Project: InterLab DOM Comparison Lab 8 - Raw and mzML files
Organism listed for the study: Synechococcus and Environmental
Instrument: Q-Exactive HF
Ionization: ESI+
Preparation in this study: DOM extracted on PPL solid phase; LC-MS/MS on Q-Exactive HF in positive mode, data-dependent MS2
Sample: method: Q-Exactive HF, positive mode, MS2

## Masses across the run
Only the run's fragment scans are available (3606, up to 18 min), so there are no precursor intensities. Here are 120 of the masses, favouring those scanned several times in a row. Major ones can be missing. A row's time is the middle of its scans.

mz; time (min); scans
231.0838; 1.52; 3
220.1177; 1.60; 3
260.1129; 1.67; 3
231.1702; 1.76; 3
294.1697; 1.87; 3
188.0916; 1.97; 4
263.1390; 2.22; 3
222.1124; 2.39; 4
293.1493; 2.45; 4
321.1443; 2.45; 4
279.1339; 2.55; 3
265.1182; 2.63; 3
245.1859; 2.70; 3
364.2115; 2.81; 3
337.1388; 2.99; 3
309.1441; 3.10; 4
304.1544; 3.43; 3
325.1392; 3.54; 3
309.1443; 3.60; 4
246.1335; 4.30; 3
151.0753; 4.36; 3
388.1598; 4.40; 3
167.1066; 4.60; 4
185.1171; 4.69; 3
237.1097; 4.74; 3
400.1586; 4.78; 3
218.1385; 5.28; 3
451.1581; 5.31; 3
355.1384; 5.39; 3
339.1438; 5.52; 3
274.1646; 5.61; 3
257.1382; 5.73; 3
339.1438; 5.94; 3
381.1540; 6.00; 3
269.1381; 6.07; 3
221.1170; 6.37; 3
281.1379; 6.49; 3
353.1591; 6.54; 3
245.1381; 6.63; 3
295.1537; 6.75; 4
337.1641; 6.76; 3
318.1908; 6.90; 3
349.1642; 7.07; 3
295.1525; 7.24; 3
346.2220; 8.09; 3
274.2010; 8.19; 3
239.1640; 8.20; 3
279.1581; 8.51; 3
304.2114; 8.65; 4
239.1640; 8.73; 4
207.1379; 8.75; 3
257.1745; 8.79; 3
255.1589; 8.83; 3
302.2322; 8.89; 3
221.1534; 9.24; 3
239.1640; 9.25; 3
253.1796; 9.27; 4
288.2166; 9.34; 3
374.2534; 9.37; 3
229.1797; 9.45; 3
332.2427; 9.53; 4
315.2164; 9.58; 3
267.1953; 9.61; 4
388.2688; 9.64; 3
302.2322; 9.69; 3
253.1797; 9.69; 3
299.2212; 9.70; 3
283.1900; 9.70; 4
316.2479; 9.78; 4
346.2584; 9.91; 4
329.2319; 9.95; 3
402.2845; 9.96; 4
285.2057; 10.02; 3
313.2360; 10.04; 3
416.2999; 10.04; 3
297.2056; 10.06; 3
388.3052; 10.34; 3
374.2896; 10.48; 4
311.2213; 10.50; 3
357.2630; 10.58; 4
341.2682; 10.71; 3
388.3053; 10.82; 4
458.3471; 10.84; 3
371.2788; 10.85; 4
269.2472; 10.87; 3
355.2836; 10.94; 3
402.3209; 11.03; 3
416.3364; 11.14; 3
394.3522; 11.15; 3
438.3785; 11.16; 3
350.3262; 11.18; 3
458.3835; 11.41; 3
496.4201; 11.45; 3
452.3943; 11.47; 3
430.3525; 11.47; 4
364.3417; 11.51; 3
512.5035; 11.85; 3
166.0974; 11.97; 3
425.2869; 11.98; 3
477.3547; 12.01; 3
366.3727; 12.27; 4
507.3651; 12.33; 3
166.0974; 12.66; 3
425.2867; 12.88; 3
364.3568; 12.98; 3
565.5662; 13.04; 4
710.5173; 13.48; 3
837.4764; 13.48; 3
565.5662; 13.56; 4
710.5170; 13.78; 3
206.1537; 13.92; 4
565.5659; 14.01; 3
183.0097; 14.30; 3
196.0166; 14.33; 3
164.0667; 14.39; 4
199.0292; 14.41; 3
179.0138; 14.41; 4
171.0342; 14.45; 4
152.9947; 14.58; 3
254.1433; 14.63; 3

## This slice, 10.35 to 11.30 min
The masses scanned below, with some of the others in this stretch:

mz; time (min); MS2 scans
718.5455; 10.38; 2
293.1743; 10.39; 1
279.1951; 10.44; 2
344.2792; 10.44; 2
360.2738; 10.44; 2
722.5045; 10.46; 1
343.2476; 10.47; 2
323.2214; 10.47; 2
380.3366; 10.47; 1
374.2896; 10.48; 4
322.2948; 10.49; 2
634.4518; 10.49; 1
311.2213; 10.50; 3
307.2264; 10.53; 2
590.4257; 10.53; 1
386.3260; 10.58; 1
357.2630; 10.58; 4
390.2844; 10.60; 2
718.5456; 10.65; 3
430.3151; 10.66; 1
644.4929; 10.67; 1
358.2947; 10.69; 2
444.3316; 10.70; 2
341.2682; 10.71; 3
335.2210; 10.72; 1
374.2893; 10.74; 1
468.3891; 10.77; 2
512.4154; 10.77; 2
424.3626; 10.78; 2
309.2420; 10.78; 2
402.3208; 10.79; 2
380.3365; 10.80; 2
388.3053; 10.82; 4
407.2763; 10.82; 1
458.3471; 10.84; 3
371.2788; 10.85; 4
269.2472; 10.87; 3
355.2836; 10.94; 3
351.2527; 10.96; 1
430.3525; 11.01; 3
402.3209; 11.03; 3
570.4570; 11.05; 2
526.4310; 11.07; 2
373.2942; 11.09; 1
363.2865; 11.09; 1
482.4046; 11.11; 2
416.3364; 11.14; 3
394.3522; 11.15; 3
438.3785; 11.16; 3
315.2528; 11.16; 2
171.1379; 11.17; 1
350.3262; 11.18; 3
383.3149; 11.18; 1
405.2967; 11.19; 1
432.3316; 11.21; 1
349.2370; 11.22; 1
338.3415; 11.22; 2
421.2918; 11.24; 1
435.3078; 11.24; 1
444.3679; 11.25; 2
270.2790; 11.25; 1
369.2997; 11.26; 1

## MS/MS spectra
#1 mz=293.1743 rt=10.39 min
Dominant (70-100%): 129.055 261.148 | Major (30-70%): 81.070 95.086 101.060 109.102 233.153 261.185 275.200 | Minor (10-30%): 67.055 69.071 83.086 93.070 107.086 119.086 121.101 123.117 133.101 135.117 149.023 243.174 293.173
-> Likely formula C17H24O4 ([M+H]+, ion C17H25O4+). This scan alone may not settle the call. Confidence 0.81.

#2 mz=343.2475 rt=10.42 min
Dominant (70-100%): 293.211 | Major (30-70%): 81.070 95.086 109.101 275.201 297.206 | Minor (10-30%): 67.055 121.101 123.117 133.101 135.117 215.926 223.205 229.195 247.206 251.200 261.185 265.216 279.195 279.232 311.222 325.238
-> Peaks explained: 293.211 C18H29O3+, 275.201 C18H27O2+. Likely formula C19H34O5 ([M+H]+, ion C19H35O5+). Confidence 0.87.
Ranked candidates for C19H34O5 [M+H]+: 13-Hydroxy-9-methoxy-10-oxo-11-octadecenoic acid, CCCCCC(O)C=CC(=O)C(CCCCCCCC(=O)O)OC 0.09 | not listed 0.91

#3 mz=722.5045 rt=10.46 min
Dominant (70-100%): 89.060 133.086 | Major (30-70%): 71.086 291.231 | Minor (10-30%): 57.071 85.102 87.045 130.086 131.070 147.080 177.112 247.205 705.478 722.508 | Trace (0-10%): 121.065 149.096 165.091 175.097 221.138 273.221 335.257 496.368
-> Assigned product ions: 247.205 C17H27O+, 133.086 C6H13O3+, 89.060 C4H9O2+, 71.086 C5H11+. [M+NH4]+ of C37H68O12; a weak lead is CCCCCCCCCc1ccc(OCCOCCOCCOCCOCCOCCOCCOCCOCCOCCOCCO)cc1 or something close to it. Confidence 0.52. Likely class: Phenol ethers.
Ranked candidates for C37H68O12 [M+NH4]+: CCCCCCCCCc1ccc(OCCOCCOCCOCCOCCOCCOCCOCCOCCOCCOCCO)cc1 0.37 | CCCCCCC(C)(C)c1ccc(OCCOCCOCCOCCOCCOCCOCCOCCOCCOCCOCCO)cc1 0.11 | CCC(C)CCC(CC)c1ccc(OCCOCCOCCOCCOCCOCCOCCOCCOCCOCCOCCO)cc1 0.06 | not listed 0.46

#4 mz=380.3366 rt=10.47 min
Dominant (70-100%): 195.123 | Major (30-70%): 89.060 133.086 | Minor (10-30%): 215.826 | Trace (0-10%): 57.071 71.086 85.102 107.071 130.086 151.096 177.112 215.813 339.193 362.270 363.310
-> Fragments: 195.123 C8H19O5+, 71.086 C5H11+, 57.071 C4H9+. [M+NH4]+ of C20H42O5; a weak lead is 3,6,9,12-Tetraoxatetracosan-1-ol, CCCCCCCCCCCCOCCOCCOCCOCCO or something close to it. Confidence 0.67. Likely class: Organooxygen compounds.

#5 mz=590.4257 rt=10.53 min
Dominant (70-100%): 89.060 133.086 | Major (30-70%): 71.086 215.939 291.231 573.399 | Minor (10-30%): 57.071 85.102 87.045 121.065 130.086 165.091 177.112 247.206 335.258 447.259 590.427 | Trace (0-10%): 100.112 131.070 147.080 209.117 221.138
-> Assigned product ions: 573.399 C31H57O9+, 247.206 C17H27O+, 71.086 C5H11+. [M+NH4]+ of C31H56O9; a weak lead is CCCCCCCCCc1ccc(OCCOCCOCCOCCOCCOCCOCCOCCO)cc1 or something close to it. Confidence 0.52. Likely class: Phenol ethers.
Ranked candidates for C31H56O9 [M+NH4]+: CCCCCCCCCc1ccc(OCCOCCOCCOCCOCCOCCOCCOCCO)cc1 0.30 | CCCCCCC(C)(C)c1ccc(OCCOCCOCCOCCOCCOCCOCCOCCO)cc1 0.20 | not listed 0.50

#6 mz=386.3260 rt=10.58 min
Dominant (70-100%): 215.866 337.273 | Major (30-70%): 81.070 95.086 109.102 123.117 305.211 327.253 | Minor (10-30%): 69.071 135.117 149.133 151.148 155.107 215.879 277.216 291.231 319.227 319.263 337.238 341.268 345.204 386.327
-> Fragments: 327.253 C19H35O4+, 109.102 C8H13+, 95.086 C7H11+. Ion formula probably C22H44NO4+. Confidence 0.80.

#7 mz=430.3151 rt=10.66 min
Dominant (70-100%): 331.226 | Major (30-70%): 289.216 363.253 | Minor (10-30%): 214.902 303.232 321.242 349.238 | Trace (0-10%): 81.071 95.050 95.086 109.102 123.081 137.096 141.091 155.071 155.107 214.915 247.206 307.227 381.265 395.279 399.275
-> Assigned ions: 321.242 C20H33O3+, 303.232 C20H31O2+. Likely formula C23H40O6 ([M+NH4]+, ion C23H44NO6+).

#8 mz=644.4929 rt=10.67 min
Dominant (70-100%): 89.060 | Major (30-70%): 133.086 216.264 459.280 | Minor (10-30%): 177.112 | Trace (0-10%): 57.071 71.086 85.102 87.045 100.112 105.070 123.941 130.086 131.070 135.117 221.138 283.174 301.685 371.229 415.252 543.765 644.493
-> Fragment formulas: 459.280 C20H43O11+, 177.112 C8H17O4+, 133.086 C6H13O3+, 89.060 C4H9O2+, 87.045 C4H7O2+, 57.071 C4H9+. Likely formula C32H66O11 ([M+NH4]+, ion C32H70NO11+). Confidence 0.87. Likely class: Organooxygen compounds.
Ranked candidates for C32H66O11 [M+NH4]+: CCCCCCCCCCCCOCCOCCOCCOCCOCCOCCOCCOCCOCCOCCO 0.37 | CC(C)CC(C)CC(CC(C)C)OCCOCCOCCOCCOCCOCCOCCOCCOCCOCCO 0.06 | CCCCCCCCCCC(C)OCCOCCOCCOCCOCCOCCOCCOCCOCCOCCO (in silico) 0.04 | not listed 0.53

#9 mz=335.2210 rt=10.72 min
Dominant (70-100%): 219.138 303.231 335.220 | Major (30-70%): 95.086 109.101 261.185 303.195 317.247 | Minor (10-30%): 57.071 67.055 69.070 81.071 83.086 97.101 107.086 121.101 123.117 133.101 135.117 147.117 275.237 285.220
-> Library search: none. No confident formula. Losses from the precursor: CH4O to 303.195. Fragments with one fitting formula: 123.117 C9H15+, 121.101 C9H13+, 109.101 C8H13+, 95.086 C7H11+, 81.071 C6H9+.

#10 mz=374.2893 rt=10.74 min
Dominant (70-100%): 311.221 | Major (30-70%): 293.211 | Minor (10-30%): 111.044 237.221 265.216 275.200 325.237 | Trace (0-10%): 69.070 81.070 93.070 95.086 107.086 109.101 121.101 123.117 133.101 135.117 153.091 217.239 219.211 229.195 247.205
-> Assigned product ions: 325.237 C19H33O4+, 293.211 C18H29O3+, 265.216 C17H29O2+, 237.221 C16H29O+. Likely formula C20H36O5 ([M+NH4]+, ion C20H40NO5+). Confidence 0.99.

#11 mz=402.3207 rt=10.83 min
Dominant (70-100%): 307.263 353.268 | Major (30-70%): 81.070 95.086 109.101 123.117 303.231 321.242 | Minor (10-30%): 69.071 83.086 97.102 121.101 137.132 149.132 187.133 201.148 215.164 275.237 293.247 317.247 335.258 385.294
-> Peaks explained: 353.268 C21H37O4+, 303.231 C20H31O2+, 95.086 C7H11+, 81.070 C6H9+. Likely formula C22H40O5 ([M+NH4]+, ion C22H44NO5+). Confidence 0.99.

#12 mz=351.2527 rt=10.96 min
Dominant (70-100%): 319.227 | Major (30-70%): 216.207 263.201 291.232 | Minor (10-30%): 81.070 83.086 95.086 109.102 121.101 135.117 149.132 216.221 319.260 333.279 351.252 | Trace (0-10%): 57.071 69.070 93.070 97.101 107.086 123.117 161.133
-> Fragment formulas: 319.227 C20H31O3+, 291.232 C19H31O2+, 263.201 C17H27O2+. Likely formula C21H34O4 ([M+H]+, ion C21H35O4+). Confidence 0.84.

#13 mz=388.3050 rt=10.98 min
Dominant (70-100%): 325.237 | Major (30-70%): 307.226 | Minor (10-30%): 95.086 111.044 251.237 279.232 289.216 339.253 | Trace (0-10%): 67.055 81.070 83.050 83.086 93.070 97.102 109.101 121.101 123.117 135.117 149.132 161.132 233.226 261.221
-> Fragments: 339.253 C20H35O4+, 307.226 C19H31O3+, 279.232 C18H31O2+, 251.237 C17H31O+, 111.044 C6H7O2+, 95.086 C7H11+. Likely formula C21H38O5 ([M+NH4]+, ion C21H42NO5+). Confidence 0.99.

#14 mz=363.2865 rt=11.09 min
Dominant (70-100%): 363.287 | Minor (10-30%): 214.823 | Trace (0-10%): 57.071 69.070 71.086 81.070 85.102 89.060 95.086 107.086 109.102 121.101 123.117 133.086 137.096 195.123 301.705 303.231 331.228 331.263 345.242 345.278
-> Ion formula probably C21H40NaO3+. Another ion of the same compound would help confirm this. Confidence 0.72.

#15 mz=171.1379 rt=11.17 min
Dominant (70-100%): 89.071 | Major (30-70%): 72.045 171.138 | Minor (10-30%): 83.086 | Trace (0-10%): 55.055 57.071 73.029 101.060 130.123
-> Fragment formulas: 83.086 C6H11+, 73.029 C3H5O2+, 57.071 C4H9+. Likely formula C10H18O2 ([M+H]+, ion C10H19O2+).

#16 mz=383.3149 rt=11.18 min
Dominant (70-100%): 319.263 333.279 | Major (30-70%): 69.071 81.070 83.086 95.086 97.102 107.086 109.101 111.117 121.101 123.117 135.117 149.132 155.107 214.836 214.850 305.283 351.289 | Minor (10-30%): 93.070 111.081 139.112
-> Fragment formulas: 333.279 C22H37O2+, 319.263 C21H35O2+, 121.101 C9H13+, 109.101 C8H13+, 95.086 C7H11+, 69.071 C5H9+. Likely formula C23H42O4 ([M+H]+, ion C23H43O4+). Confidence 0.78.

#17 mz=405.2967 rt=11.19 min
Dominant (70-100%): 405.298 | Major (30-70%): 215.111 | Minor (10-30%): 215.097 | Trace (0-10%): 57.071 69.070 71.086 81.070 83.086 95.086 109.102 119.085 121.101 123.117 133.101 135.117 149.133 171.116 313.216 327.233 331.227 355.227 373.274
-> Comes out with scan 16, and together they fit one molecule, C23H42O4, as [M+H]+ there and [M+Na]+ here. That would make the ion C23H42NaO4+.

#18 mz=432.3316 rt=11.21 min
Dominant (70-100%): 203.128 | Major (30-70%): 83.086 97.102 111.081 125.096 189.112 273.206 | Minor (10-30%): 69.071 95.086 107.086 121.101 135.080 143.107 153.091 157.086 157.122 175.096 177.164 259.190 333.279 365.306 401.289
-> Assigned product ions: 203.128 C10H19O4+, 189.112 C9H17O4+. Likely formula C23H42O6 ([M+NH4]+, ion C23H46NO6+). Confidence 0.90.

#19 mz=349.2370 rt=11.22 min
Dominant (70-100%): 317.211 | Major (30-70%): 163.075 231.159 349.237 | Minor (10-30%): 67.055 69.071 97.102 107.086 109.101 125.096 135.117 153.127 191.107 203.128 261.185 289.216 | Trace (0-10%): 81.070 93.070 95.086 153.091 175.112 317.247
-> Fragment formulas: 317.211 C20H29O3+, 231.159 C12H23O4+, 191.107 C12H15O2+, 163.075 C10H11O2+. Likely formula C21H32O4 ([M+H]+, ion C21H33O4+). Confidence 0.88.

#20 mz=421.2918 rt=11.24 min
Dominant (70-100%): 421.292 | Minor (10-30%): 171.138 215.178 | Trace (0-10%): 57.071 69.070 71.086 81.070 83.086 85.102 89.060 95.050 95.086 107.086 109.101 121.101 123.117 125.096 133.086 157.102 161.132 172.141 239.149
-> Likely formula C23H42O5 ([M+Na]+, ion C23H42NaO5+). Another ion of the same compound would help confirm this. Confidence 0.75.

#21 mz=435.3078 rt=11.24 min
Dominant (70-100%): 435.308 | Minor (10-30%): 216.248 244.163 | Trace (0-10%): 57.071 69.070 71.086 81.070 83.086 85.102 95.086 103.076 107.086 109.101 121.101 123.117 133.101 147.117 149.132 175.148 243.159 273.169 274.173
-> Likely formula C24H44O5 ([M+Na]+, ion C24H44NaO5+). Another ion of the same compound would help confirm this. Confidence 0.92.

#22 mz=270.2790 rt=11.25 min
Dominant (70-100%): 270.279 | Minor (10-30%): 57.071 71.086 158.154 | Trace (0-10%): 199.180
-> Peaks explained: 158.154 C9H20NO+, 71.086 C5H11+. Likely formula C17H35NO ([M+H]+, ion C17H36NO+). Confidence 0.97.
Ranked candidates for C17H35NO [M+H]+: N,N-bis(2-ethylhexyl)formamide, CCCCC(CC)CN(C=O)CC(CC)CCCC 0.28 | N,N-dioctylformamide, CCCCCCCCN(C=O)CCCCCCCC 0.06 | N-octylnonanamide, CCCCCCCCNC(=O)CCCCCCCC 0.04 | not listed 0.62

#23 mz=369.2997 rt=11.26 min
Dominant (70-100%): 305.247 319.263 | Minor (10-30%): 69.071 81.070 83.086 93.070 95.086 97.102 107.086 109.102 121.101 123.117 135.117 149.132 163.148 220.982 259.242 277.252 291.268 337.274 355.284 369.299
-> Fragment formulas: 319.263 C21H35O2+, 305.247 C20H33O2+. Likely formula C22H40O4 ([M+H]+, ion C22H41O4+). Confidence 0.82. Likely class: Fatty Acyls.
Ranked candidates for C22H40O4 [M+H]+: dimethyl (E)-icos-10-enedioate, COC(=O)CCCCCCCCC=CCCCCCCCCC(=O)OC 0.47 | not listed 0.53

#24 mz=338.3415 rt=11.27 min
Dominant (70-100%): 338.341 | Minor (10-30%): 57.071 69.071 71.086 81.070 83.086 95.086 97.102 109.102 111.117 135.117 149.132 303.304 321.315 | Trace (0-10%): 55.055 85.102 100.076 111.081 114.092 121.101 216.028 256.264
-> Fragment formulas: 321.315 C22H41O+, 303.304 C22H39+, 97.102 C7H13+, 95.086 C7H11+, 83.086 C6H11+, 69.071 C5H9+. Ion formula C22H44NO+; adduct and structure open. Confidence 1.00. Likely class: Fatty Acyls.

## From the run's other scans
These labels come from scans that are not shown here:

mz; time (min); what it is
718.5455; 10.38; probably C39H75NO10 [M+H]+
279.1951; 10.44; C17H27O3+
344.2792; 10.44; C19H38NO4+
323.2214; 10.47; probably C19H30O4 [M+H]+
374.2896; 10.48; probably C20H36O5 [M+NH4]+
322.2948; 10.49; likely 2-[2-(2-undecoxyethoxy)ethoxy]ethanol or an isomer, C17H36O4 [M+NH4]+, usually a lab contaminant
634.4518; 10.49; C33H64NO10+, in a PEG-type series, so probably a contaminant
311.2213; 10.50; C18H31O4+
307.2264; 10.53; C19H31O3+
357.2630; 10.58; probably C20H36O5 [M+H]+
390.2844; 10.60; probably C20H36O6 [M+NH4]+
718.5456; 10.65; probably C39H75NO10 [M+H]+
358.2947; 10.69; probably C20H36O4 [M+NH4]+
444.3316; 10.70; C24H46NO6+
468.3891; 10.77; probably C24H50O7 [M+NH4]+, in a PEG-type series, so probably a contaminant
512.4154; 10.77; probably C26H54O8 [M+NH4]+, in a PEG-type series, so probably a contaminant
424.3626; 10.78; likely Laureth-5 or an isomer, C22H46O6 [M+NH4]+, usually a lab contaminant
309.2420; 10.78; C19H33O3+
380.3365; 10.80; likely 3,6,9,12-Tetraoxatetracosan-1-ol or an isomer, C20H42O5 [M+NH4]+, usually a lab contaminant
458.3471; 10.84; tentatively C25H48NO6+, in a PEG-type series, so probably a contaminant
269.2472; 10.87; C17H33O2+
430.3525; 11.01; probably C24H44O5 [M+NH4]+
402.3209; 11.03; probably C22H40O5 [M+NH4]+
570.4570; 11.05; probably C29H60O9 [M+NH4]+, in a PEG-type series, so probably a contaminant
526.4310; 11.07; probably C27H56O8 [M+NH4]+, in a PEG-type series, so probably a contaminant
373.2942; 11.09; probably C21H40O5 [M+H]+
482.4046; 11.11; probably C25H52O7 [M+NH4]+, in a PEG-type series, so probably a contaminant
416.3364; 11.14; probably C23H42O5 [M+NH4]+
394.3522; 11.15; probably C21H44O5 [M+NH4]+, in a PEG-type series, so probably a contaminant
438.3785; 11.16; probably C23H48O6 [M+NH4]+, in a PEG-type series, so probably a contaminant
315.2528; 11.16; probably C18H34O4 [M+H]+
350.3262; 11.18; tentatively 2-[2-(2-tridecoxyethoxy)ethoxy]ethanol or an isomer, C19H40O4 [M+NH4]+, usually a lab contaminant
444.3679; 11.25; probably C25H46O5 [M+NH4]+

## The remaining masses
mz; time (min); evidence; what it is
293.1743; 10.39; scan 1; probably C17H24O4 [M+H]+
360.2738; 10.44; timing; probably [M+NH4]+ of the molecule that gives 343.2476 (C19H34O5)
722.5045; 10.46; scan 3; tentatively CCCCCCCCCc1ccc(OCCOCCOCCOCCOCCOCCOCCOCCOCCOCCOCCO)cc1 or an isomer, C37H68O12 [M+NH4]+, usually a lab contaminant
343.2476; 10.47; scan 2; probably C19H34O5 [M+H]+
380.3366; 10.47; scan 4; tentatively 3,6,9,12-Tetraoxatetracosan-1-ol or an isomer, C20H42O5 [M+NH4]+, usually a lab contaminant
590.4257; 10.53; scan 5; tentatively CCCCCCCCCc1ccc(OCCOCCOCCOCCOCCOCCOCCOCCO)cc1 or an isomer, C31H56O9 [M+NH4]+, usually a lab contaminant
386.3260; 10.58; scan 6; tentatively C22H44NO4+
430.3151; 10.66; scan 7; probably C23H40O6 [M+NH4]+
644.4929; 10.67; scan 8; probably C32H66O11 [M+NH4]+
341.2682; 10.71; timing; probably [M+H]+ of the molecule that gives 358.2947 (C20H36O4)
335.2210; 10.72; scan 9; unassigned
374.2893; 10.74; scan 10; probably C20H36O5 [M+NH4]+
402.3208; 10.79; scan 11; probably C22H40O5 [M+NH4]+
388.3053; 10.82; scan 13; probably C21H38O5 [M+NH4]+
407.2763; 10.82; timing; probably [M+Na]+ of the molecule that gives 402.3208 (C22H40O5)
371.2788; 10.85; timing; probably [M+H]+ of the molecule that gives 388.3053 (C21H38O5)
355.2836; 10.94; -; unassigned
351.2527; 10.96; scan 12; probably C21H34O4 [M+H]+
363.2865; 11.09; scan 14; tentatively C21H40NaO3+
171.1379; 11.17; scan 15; probably C10H18O2 [M+H]+
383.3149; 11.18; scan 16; probably C23H42O4 [M+H]+
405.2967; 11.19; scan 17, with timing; probably [M+Na]+ of the molecule that gives 383.3149 (C23H42O4)
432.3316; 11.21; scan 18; probably C23H42O6 [M+NH4]+
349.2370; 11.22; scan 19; probably C21H32O4 [M+H]+
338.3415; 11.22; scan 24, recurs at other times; C22H44NO+ (perhaps background, or a peak's tail)
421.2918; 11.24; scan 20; probably C23H42O5 [M+Na]+
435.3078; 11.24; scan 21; probably C24H44O5 [M+Na]+
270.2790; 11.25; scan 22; probably C17H35NO [M+H]+
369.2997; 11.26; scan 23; probably C22H40O4 [M+H]+

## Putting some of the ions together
- At 10.47 min, 2 masses probably come from one molecule, C19H34O5: 343.2476 [M+H]+ and 360.2738 [M+NH4]+.
- At 10.69 min, 2 masses probably come from one molecule, C20H36O4: 358.2947 [M+NH4]+ and 341.2682 [M+H]+.
- At 10.79 min, 2 masses probably come from one molecule, C22H40O5: 402.3208 [M+NH4]+ and 407.2763 [M+Na]+.
- At 10.82 min, 2 masses probably come from one molecule, C21H38O5: 388.3053 [M+NH4]+ and 371.2788 [M+H]+.
- At 11.18 min, 2 masses probably come from one molecule, C23H42O4: 383.3149 [M+H]+ and 405.2967 [M+Na]+.